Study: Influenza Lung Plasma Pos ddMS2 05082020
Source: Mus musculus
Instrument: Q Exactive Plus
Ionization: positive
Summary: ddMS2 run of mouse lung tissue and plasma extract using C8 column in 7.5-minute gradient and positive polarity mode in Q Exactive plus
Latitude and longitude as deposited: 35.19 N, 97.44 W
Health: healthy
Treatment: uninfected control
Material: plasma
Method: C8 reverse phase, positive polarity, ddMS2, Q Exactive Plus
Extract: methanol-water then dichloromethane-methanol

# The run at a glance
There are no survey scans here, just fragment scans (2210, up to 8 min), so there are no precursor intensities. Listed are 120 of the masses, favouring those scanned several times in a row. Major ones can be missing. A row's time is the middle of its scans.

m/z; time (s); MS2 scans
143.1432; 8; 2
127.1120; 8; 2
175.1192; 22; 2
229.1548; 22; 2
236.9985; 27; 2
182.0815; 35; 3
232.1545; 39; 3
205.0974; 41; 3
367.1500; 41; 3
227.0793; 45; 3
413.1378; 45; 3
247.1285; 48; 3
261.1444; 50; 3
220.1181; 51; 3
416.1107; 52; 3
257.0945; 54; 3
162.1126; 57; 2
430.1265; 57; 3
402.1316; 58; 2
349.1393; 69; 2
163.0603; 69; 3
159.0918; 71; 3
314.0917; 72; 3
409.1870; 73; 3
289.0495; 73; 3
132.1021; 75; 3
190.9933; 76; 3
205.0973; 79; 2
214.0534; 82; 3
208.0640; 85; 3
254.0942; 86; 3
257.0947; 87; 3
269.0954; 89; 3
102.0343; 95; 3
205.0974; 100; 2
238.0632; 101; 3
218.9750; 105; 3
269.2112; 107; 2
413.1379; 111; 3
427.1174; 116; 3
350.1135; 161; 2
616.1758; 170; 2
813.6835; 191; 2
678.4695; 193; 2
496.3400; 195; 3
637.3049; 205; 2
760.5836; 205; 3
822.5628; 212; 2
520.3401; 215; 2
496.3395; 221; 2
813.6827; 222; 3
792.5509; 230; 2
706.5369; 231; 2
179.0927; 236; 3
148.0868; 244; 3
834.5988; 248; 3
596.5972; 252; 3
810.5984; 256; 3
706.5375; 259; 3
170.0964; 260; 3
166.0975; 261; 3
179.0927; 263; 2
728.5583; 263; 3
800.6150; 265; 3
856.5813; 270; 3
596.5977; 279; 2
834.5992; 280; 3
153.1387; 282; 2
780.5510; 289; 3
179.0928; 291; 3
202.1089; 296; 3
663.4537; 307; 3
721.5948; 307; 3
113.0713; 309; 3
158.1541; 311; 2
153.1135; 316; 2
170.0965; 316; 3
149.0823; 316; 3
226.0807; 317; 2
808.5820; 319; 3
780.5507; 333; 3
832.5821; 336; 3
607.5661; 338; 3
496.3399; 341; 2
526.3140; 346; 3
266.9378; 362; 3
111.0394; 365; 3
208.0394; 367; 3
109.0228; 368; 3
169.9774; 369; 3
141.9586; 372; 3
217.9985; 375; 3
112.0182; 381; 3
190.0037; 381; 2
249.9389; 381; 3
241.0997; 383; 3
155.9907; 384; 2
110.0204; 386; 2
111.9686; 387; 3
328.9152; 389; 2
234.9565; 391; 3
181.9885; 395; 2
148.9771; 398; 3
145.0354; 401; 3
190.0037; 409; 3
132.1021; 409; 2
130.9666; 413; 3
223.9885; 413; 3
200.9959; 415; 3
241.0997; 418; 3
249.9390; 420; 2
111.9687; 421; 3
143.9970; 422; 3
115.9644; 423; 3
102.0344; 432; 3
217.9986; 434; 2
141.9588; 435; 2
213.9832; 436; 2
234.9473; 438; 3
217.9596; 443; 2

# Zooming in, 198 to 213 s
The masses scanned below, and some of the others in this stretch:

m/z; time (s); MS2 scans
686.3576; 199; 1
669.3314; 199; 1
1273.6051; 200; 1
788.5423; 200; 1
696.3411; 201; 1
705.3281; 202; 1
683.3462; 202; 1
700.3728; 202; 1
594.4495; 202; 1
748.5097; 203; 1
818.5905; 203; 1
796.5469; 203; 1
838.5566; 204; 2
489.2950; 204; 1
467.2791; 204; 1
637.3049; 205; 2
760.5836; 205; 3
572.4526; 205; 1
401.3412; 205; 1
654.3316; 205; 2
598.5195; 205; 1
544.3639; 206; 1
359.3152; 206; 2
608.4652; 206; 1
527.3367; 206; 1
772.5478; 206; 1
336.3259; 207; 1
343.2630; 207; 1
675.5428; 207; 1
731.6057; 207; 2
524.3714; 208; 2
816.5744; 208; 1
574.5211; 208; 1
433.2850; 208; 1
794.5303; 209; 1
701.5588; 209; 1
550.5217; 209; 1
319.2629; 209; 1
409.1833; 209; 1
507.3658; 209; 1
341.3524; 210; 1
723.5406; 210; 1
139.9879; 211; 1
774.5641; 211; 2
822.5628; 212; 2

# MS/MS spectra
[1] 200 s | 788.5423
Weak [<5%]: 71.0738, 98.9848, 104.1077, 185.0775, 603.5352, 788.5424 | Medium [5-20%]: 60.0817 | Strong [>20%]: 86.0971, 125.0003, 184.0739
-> Likely the lipid PS 36:2 (C42H78NO10P, [M+H]+).
Peak formulas, by exact mass:
  m/z 60.0817 C3H10N+
  m/z 86.0971 C5H12N+
  m/z 125.0003 C2H6O4P+
  m/z 184.0739 C5H15NO4P+
  m/z 788.5424 precursor

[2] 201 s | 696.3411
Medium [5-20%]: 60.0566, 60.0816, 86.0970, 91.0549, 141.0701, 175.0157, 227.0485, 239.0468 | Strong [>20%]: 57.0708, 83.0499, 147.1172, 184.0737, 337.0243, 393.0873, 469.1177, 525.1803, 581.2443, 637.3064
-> Low-mass fragments fit 147.1172 C11H15+, 141.0701 C11H9+, 91.0549 C7H7+, 86.0970 C5H12N+, 83.0499 C5H7O+, 60.0816 C3H10N+, 57.0708 C4H9+.

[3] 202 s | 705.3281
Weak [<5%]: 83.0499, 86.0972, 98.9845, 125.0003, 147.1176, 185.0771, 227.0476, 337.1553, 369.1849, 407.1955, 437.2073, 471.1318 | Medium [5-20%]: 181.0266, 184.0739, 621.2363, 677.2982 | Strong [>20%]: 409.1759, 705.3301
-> Low-mass fragments fit 86.0972 C5H12N+, 83.0499 C5H7O+.

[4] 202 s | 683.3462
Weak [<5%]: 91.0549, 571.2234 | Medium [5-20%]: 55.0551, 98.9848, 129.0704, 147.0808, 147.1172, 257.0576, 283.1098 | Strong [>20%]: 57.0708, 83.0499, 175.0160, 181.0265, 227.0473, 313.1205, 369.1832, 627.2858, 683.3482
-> Losses from the precursor: C4H8 to 627.2858. Low-mass fragments fit 147.1172 C11H15+, 129.0704 C10H9+, 83.0499 C5H7O+, 57.0708 C4H9+, 55.0551 C4H7+. Ranked ion formulas (unconfirmed): C29H56NaO16+, score 0.10.

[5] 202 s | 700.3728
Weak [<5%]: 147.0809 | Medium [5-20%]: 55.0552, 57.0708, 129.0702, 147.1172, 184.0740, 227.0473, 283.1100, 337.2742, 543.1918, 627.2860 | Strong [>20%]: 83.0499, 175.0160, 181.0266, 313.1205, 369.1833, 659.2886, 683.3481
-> Low-mass fragments fit 147.1172 C11H15+, 129.0702 C10H9+, 83.0499 C5H7O+, 57.0708 C4H9+, 55.0552 C4H7+.

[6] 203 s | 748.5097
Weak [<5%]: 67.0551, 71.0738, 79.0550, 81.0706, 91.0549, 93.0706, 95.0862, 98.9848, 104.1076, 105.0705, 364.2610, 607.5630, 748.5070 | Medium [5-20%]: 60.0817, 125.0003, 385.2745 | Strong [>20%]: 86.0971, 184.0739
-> Best ion formula, uncertain: C39H75NO10P+.
Peak formulas, by exact mass:
  m/z 60.0817 C3H10N+
  m/z 86.0971 C5H12N+
  m/z 125.0003 C2H6O4P+
  m/z 184.0739 C5H15NO4P+

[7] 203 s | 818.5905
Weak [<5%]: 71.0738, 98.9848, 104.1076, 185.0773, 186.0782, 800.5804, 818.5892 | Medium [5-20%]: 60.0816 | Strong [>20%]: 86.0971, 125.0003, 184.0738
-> Tentatively the lipid PC 36:2;O2 (C44H84NO10P, [M+H]+).
Peak formulas, by exact mass:
  m/z 60.0816 C3H10N+
  m/z 86.0971 C5H12N+
  m/z 125.0003 C2H6O4P+
  m/z 184.0738 C5H15NO4P+
  m/z 818.5892 precursor

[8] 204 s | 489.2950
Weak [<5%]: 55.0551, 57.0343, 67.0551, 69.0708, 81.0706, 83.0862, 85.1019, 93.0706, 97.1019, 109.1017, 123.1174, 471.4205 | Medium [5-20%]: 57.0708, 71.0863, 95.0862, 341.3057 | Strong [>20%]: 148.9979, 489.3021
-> Ranked ion formulas (unconfirmed): C23H47NaO7P+, score 0.53. Top candidate: [M+Na]+ of C23H47O7P. If C23H47NaO7P+: assigned product ions: 341.3057 C21H41O3+, 148.9979 C2H7NaO4P+, 123.1174 C9H15+, 109.1017 C8H13+, 97.1019 C7H13+, 95.0862 C7H11+, 93.0706 C7H9+, 85.1019 C6H13+, 83.0862 C6H11+, 81.0706 C6H9+, 71.0863 C5H11+, 69.0708 C5H9+, 67.0551 C5H7+, 57.0708 C4H9+, 57.0343 C3H5O+, 55.0551 C4H7+.

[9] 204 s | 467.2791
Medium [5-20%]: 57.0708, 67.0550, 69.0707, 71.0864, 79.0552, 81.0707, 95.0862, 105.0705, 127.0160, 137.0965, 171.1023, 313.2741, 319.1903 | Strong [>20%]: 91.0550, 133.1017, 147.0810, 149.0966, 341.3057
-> The ion is C29H39O5+.
Peak formulas, by exact mass:
  m/z 57.0708 C4H9+
  m/z 67.0550 C5H7+
  m/z 69.0707 C5H9+
  m/z 71.0864 C5H11+
  m/z 79.0552 C6H7+
  m/z 81.0707 C6H9+
  m/z 91.0550 C7H7+
  m/z 95.0862 C7H11+
  m/z 105.0705 C8H9+
  m/z 133.1017 C10H13+
  m/z 137.0965 C9H13O+
  m/z 147.0810 C10H11O+
  m/z 149.0966 C10H13O+
  m/z 171.1023 C9H15O3+

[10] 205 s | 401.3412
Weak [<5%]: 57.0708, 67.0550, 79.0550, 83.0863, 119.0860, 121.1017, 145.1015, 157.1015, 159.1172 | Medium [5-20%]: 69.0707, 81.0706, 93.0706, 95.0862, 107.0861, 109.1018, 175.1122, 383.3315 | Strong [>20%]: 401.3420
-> [M+H]+ of C27H44O2; a weak lead is 7-Oxocholesterol, CC(C)CCCC(C)C1CCC2C3C(=O)C=C4CC(O)CCC4(C)C3CCC12C or something close to it.
Peak formulas, by exact mass:
  m/z 57.0708 C4H9+
  m/z 67.0550 C5H7+
  m/z 69.0707 C5H9+
  m/z 79.0550 C6H7+
  m/z 81.0706 C6H9+
  m/z 83.0863 C6H11+
  m/z 93.0706 C7H9+
  m/z 95.0862 C7H11+
  m/z 107.0861 C8H11+
  m/z 109.1018 C8H13+
  m/z 119.0860 C9H11+
  m/z 121.1017 C9H13+
  m/z 145.1015 C11H13+
  m/z 157.1015 C12H13+
  m/z 159.1172 C12H15+
  m/z 175.1122 C12H15O+
  m/z 383.3315 C27H43O+ loss of H2O
  m/z 401.3420 precursor

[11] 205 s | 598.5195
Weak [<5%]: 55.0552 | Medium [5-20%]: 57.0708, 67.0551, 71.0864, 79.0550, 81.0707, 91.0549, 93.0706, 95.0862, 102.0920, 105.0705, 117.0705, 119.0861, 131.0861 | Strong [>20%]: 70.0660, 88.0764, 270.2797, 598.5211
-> Ranked ion formulas (unconfirmed): C39H68NO3+, score 0.90. If C39H68NO3+: assigned product ions: 270.2797 C17H36NO+, 131.0861 C10H11+, 119.0861 C9H11+, 117.0705 C9H9+, 105.0705 C8H9+, 102.0920 C5H12NO+, 95.0862 C7H11+, 93.0706 C7H9+, 91.0549 C7H7+, 88.0764 C4H10NO+, 81.0707 C6H9+, 79.0550 C6H7+, 71.0864 C5H11+, 70.0660 C4H8N+, 67.0551 C5H7+, 57.0708 C4H9+, 55.0552 C4H7+.

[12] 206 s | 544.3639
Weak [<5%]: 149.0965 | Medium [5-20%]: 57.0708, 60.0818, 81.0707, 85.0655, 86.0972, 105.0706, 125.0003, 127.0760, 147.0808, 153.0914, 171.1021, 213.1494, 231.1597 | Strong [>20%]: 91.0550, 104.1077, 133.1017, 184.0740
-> Ranked ion formulas (unconfirmed): C32H50NO6+, score 0.90. If C32H50NO6+: peaks explained: 231.1597 C12H23O4+, 213.1494 C12H21O3+, 171.1021 C9H15O3+, 153.0914 C9H13O2+, 149.0965 C10H13O+, 147.0808 C10H11O+, 133.1017 C10H13+, 127.0760 C7H11O2+, 105.0706 C8H9+, 91.0550 C7H7+, 85.0655 C5H9O+, 81.0707 C6H9+, 57.0708 C4H9+.

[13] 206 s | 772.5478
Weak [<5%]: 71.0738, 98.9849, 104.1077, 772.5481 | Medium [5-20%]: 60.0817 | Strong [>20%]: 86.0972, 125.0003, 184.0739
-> Likely the lipid PC 34:3;O (C42H78NO9P, [M+H]+).
Peak formulas, by exact mass:
  m/z 60.0817 C3H10N+
  m/z 86.0972 C5H12N+
  m/z 125.0003 C2H6O4P+
  m/z 184.0739 C5H15NO4P+
  m/z 772.5481 precursor

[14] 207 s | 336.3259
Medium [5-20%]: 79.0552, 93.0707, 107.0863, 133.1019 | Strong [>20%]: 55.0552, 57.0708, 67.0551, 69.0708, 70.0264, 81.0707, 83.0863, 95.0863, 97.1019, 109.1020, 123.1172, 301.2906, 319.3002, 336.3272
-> Tentatively the lipid FA 22:2 amide (C22H41NO, [M+H]+).
Peak formulas, by exact mass:
  m/z 55.0552 C4H7+
  m/z 57.0708 C4H9+
  m/z 67.0551 C5H7+
  m/z 69.0708 C5H9+
  m/z 79.0552 C6H7+
  m/z 81.0707 C6H9+
  m/z 83.0863 C6H11+
  m/z 93.0707 C7H9+
  m/z 95.0863 C7H11+
  m/z 97.1019 C7H13+
  m/z 107.0863 C8H11+
  m/z 109.1020 C8H13+
  m/z 123.1172 C9H15+
  m/z 133.1019 C10H13+
  m/z 301.2906 C22H37+ loss of H2O + NH3
  m/z 319.3002 C22H39O+ loss of NH3
  m/z 336.3272 precursor

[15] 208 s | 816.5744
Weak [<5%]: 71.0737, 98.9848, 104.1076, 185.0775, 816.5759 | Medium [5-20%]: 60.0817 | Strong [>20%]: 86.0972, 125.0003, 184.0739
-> Best ion formula, uncertain: C44H83NO10P+. Class: Glycerophospholipids.
Peak formulas, by exact mass:
  m/z 60.0817 C3H10N+
  m/z 86.0972 C5H12N+
  m/z 125.0003 C2H6O4P+
  m/z 184.0739 C5H15NO4P+
  m/z 816.5759 precursor

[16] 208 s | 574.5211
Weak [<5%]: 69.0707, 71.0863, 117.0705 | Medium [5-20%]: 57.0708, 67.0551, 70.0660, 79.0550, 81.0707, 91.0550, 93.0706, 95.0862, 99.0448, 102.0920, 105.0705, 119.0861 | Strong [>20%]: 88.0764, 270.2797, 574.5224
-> Ranked ion formulas (unconfirmed): C37H68NO3+, score 0.61. If C37H68NO3+: assigned ions: 270.2797 C17H36NO+, 119.0861 C9H11+, 117.0705 C9H9+, 105.0705 C8H9+, 102.0920 C5H12NO+, 99.0448 C5H7O2+, 95.0862 C7H11+, 93.0706 C7H9+, 91.0550 C7H7+, 88.0764 C4H10NO+, 81.0707 C6H9+, 79.0550 C6H7+, 71.0863 C5H11+, 70.0660 C4H8N+, 69.0707 C5H9+, 67.0551 C5H7+, 57.0708 C4H9+.

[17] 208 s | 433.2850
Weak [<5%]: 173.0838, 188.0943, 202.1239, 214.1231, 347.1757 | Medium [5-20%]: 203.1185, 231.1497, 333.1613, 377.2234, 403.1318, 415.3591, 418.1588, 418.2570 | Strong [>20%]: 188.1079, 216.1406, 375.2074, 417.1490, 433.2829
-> Best ion formula, uncertain: C28H37N2O2+.

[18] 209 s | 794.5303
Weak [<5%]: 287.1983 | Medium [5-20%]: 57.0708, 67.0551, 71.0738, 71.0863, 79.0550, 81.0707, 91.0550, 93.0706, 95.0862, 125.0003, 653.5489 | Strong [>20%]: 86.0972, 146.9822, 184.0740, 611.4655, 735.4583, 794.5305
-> Appears at about the same time as scan 13, and the two masses fit one molecule, C42H78NO9P, as [M+H]+ there and [M+Na]+ here. Likely the lipid PC 34:3;O (C42H78NO9P, [M+Na]+).
Peak formulas, by exact mass:
  m/z 57.0708 C4H9+
  m/z 67.0551 C5H7+
  m/z 71.0863 C5H11+
  m/z 79.0550 C6H7+
  m/z 81.0707 C6H9+
  m/z 86.0972 C5H12N+
  m/z 91.0550 C7H7+
  m/z 93.0706 C7H9+
  m/z 95.0862 C7H11+
  m/z 146.9822 C2H5NaO4P+
  m/z 611.4655 C37H64NaO5+ loss of C5H14NO4P
  m/z 735.4583 C39H69NaO9P+ loss of C3H9N
  m/z 794.5305 precursor

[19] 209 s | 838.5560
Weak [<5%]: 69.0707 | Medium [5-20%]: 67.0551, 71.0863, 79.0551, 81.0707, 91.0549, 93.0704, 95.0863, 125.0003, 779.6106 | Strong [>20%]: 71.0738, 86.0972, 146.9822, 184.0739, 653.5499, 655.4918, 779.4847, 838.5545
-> The ion is C46H81NO10P+. Class: Glycerophospholipids. This scan alone may not settle the call.
Peak formulas, by exact mass:
  m/z 67.0551 C5H7+
  m/z 69.0707 C5H9+
  m/z 71.0863 C5H11+
  m/z 79.0551 C6H7+
  m/z 81.0707 C6H9+
  m/z 86.0972 C5H12N+
  m/z 91.0549 C7H7+
  m/z 93.0704 C7H9+
  m/z 95.0863 C7H11+
  m/z 125.0003 C2H6O4P+
  m/z 184.0739 C5H15NO4P+
  m/z 838.5545 precursor

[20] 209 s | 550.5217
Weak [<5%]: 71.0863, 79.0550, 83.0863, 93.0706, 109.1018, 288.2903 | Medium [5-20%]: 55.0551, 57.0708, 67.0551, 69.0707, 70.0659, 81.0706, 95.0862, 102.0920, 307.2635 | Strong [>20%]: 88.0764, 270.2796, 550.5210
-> Low-mass fragments fit 109.1018 C8H13+, 102.0920 C5H12NO+, 95.0862 C7H11+, 93.0706 C7H9+, 88.0764 C4H10NO+, 83.0863 C6H11+, 81.0706 C6H9+, 79.0550 C6H7+, 71.0863 C5H11+, 70.0659 C4H8N+, 69.0707 C5H9+, 67.0551 C5H7+, 57.0708 C4H9+, 55.0551 C4H7+. Often a marker: 70.0659 (proline immonium); isomers are possible. Ranked ion formulas (unconfirmed): C35H68NO3+, score 0.49.

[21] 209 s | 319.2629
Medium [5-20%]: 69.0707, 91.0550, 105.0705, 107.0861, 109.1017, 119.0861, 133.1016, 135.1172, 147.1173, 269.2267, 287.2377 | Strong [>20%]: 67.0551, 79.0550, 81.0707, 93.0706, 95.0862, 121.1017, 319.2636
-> Tentatively the lipid FA 20:3;O methyl ester (C21H36O3, [M+H-H2O]+).
Peak formulas, by exact mass:
  m/z 67.0551 C5H7+
  m/z 69.0707 C5H9+
  m/z 79.0550 C6H7+
  m/z 81.0707 C6H9+
  m/z 91.0550 C7H7+
  m/z 93.0706 C7H9+
  m/z 95.0862 C7H11+
  m/z 105.0705 C8H9+
  m/z 107.0861 C8H11+
  m/z 109.1017 C8H13+
  m/z 119.0861 C9H11+
  m/z 121.1017 C9H13+ loss of C12H22O2
  m/z 133.1016 C10H13+ loss of C11H22O2
  m/z 135.1172 C10H15+ loss of C11H20O2
  m/z 147.1173 C11H15+ loss of C10H20O2
  m/z 287.2377 C20H31O+ loss of CH4O
  m/z 319.2636 precursor

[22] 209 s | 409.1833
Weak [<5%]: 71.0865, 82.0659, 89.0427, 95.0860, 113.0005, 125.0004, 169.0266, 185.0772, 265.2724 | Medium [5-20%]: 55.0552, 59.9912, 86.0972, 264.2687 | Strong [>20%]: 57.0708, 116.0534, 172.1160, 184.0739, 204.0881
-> Best ion formula, uncertain: C19H30NaO8+. This spectrum alone may not be enough to confirm it. Some main peaks are unassigned, so the spectrum may be mixed.

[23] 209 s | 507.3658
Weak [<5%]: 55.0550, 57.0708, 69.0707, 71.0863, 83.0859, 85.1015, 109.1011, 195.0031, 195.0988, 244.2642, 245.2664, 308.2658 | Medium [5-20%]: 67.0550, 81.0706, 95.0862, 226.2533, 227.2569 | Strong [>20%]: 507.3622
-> Low-mass fragments fit 95.0862 C7H11+, 85.1015 C6H13+, 83.0859 C6H11+, 81.0706 C6H9+, 71.0863 C5H11+, 69.0707 C5H9+, 67.0550 C5H7+, 57.0708 C4H9+, 55.0550 C4H7+.

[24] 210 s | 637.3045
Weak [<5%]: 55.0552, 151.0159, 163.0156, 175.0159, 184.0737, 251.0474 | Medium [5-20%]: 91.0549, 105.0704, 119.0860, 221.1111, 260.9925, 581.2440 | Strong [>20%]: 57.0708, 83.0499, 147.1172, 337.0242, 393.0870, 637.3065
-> Best ion formula, uncertain: C33H51O8P2+.
Peak formulas, by exact mass:
  m/z 55.0552 C4H7+
  m/z 57.0708 C4H9+
  m/z 83.0499 C5H7O+
  m/z 91.0549 C7H7+
  m/z 105.0704 C8H9+
  m/z 119.0860 C9H11+
  m/z 147.1172 C11H15+
  m/z 151.0159 C4H8O4P+
  m/z 163.0156 C5H8O4P+
  m/z 175.0159 C6H8O4P+
  m/z 251.0474 C12H12O4P+
  m/z 337.0242 C11H15O8P2+
  m/z 393.0870 C15H23O8P2+
  m/z 581.2440 C29H43O8P2+ loss of C4H8
  m/z 637.3065 precursor

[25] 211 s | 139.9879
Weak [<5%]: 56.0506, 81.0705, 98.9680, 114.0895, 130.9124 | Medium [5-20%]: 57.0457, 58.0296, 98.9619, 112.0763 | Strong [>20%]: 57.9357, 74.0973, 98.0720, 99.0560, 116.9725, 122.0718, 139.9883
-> Not annotated.

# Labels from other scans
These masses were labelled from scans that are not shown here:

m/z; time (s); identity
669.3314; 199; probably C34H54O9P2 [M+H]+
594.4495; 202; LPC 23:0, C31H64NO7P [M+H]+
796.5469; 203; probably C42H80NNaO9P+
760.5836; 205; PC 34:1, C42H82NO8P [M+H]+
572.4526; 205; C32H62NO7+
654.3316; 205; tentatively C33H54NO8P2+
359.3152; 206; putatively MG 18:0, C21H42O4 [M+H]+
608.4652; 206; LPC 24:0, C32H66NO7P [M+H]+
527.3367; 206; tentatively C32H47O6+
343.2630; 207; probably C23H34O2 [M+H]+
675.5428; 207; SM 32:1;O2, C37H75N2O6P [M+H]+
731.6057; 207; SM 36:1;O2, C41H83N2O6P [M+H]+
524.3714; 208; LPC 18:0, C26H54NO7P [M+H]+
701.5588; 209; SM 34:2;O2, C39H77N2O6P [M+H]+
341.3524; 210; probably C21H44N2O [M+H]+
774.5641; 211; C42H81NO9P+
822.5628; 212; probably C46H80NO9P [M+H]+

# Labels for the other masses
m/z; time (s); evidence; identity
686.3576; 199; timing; probably [M+NH4]+ of the molecule that gives 669.3314 (C34H54O9P2)
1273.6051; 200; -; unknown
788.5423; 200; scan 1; likely PS 36:2, C42H78NO10P [M+H]+
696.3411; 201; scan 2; unknown
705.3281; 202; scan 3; unknown
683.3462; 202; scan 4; unknown
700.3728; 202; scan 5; unknown
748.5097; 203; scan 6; tentatively C39H75NO10P+
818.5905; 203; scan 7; tentatively PC 36:2;O2, C44H84NO10P [M+H]+
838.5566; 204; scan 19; probably C46H81NO10P+
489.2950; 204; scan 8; unknown
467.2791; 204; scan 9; C29H39O5+
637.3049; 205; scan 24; tentatively C33H51O8P2+
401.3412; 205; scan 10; tentatively 7-Oxocholesterol or an isomer, C27H44O2 [M+H]+
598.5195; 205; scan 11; unknown
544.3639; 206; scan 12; unknown
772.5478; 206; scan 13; likely PC 34:3;O, C42H78NO9P [M+H]+
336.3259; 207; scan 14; tentatively FA 22:2 amide, C22H41NO [M+H]+, usually a lab contaminant
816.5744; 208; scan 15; tentatively C44H83NO10P+
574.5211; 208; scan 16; unknown
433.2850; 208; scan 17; tentatively C28H37N2O2+
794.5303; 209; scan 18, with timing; probably [M+Na]+ of the molecule that gives 772.5478 (likely PC 34:3;O)
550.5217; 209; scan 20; unknown
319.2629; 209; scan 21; tentatively FA 20:3;O methyl ester, C21H36O3 [M+H-H2O]+
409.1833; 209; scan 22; tentatively C19H30NaO8+ (the spectrum may be mixed)
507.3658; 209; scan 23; unknown
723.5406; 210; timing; probably [M+Na]+ of the molecule that gives 701.5588 (SM 34:2;O2)
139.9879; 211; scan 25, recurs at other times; unknown (perhaps background, or a peak's tail)

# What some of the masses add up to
- At 199 s, 2 masses probably come from one molecule, C34H54O9P2: 669.3314 [M+H]+ and 686.3576 [M+NH4]+.
- At 206 s, 2 masses probably come from one molecule, likely PC 34:3;O (C42H78NO9P): 772.5478 [M+H]+ and 794.5303 [M+Na]+.
- At 209 s, 2 masses probably come from one molecule, SM 34:2;O2 (C39H77N2O6P): 701.5588 [M+H]+ and 723.5406 [M+Na]+.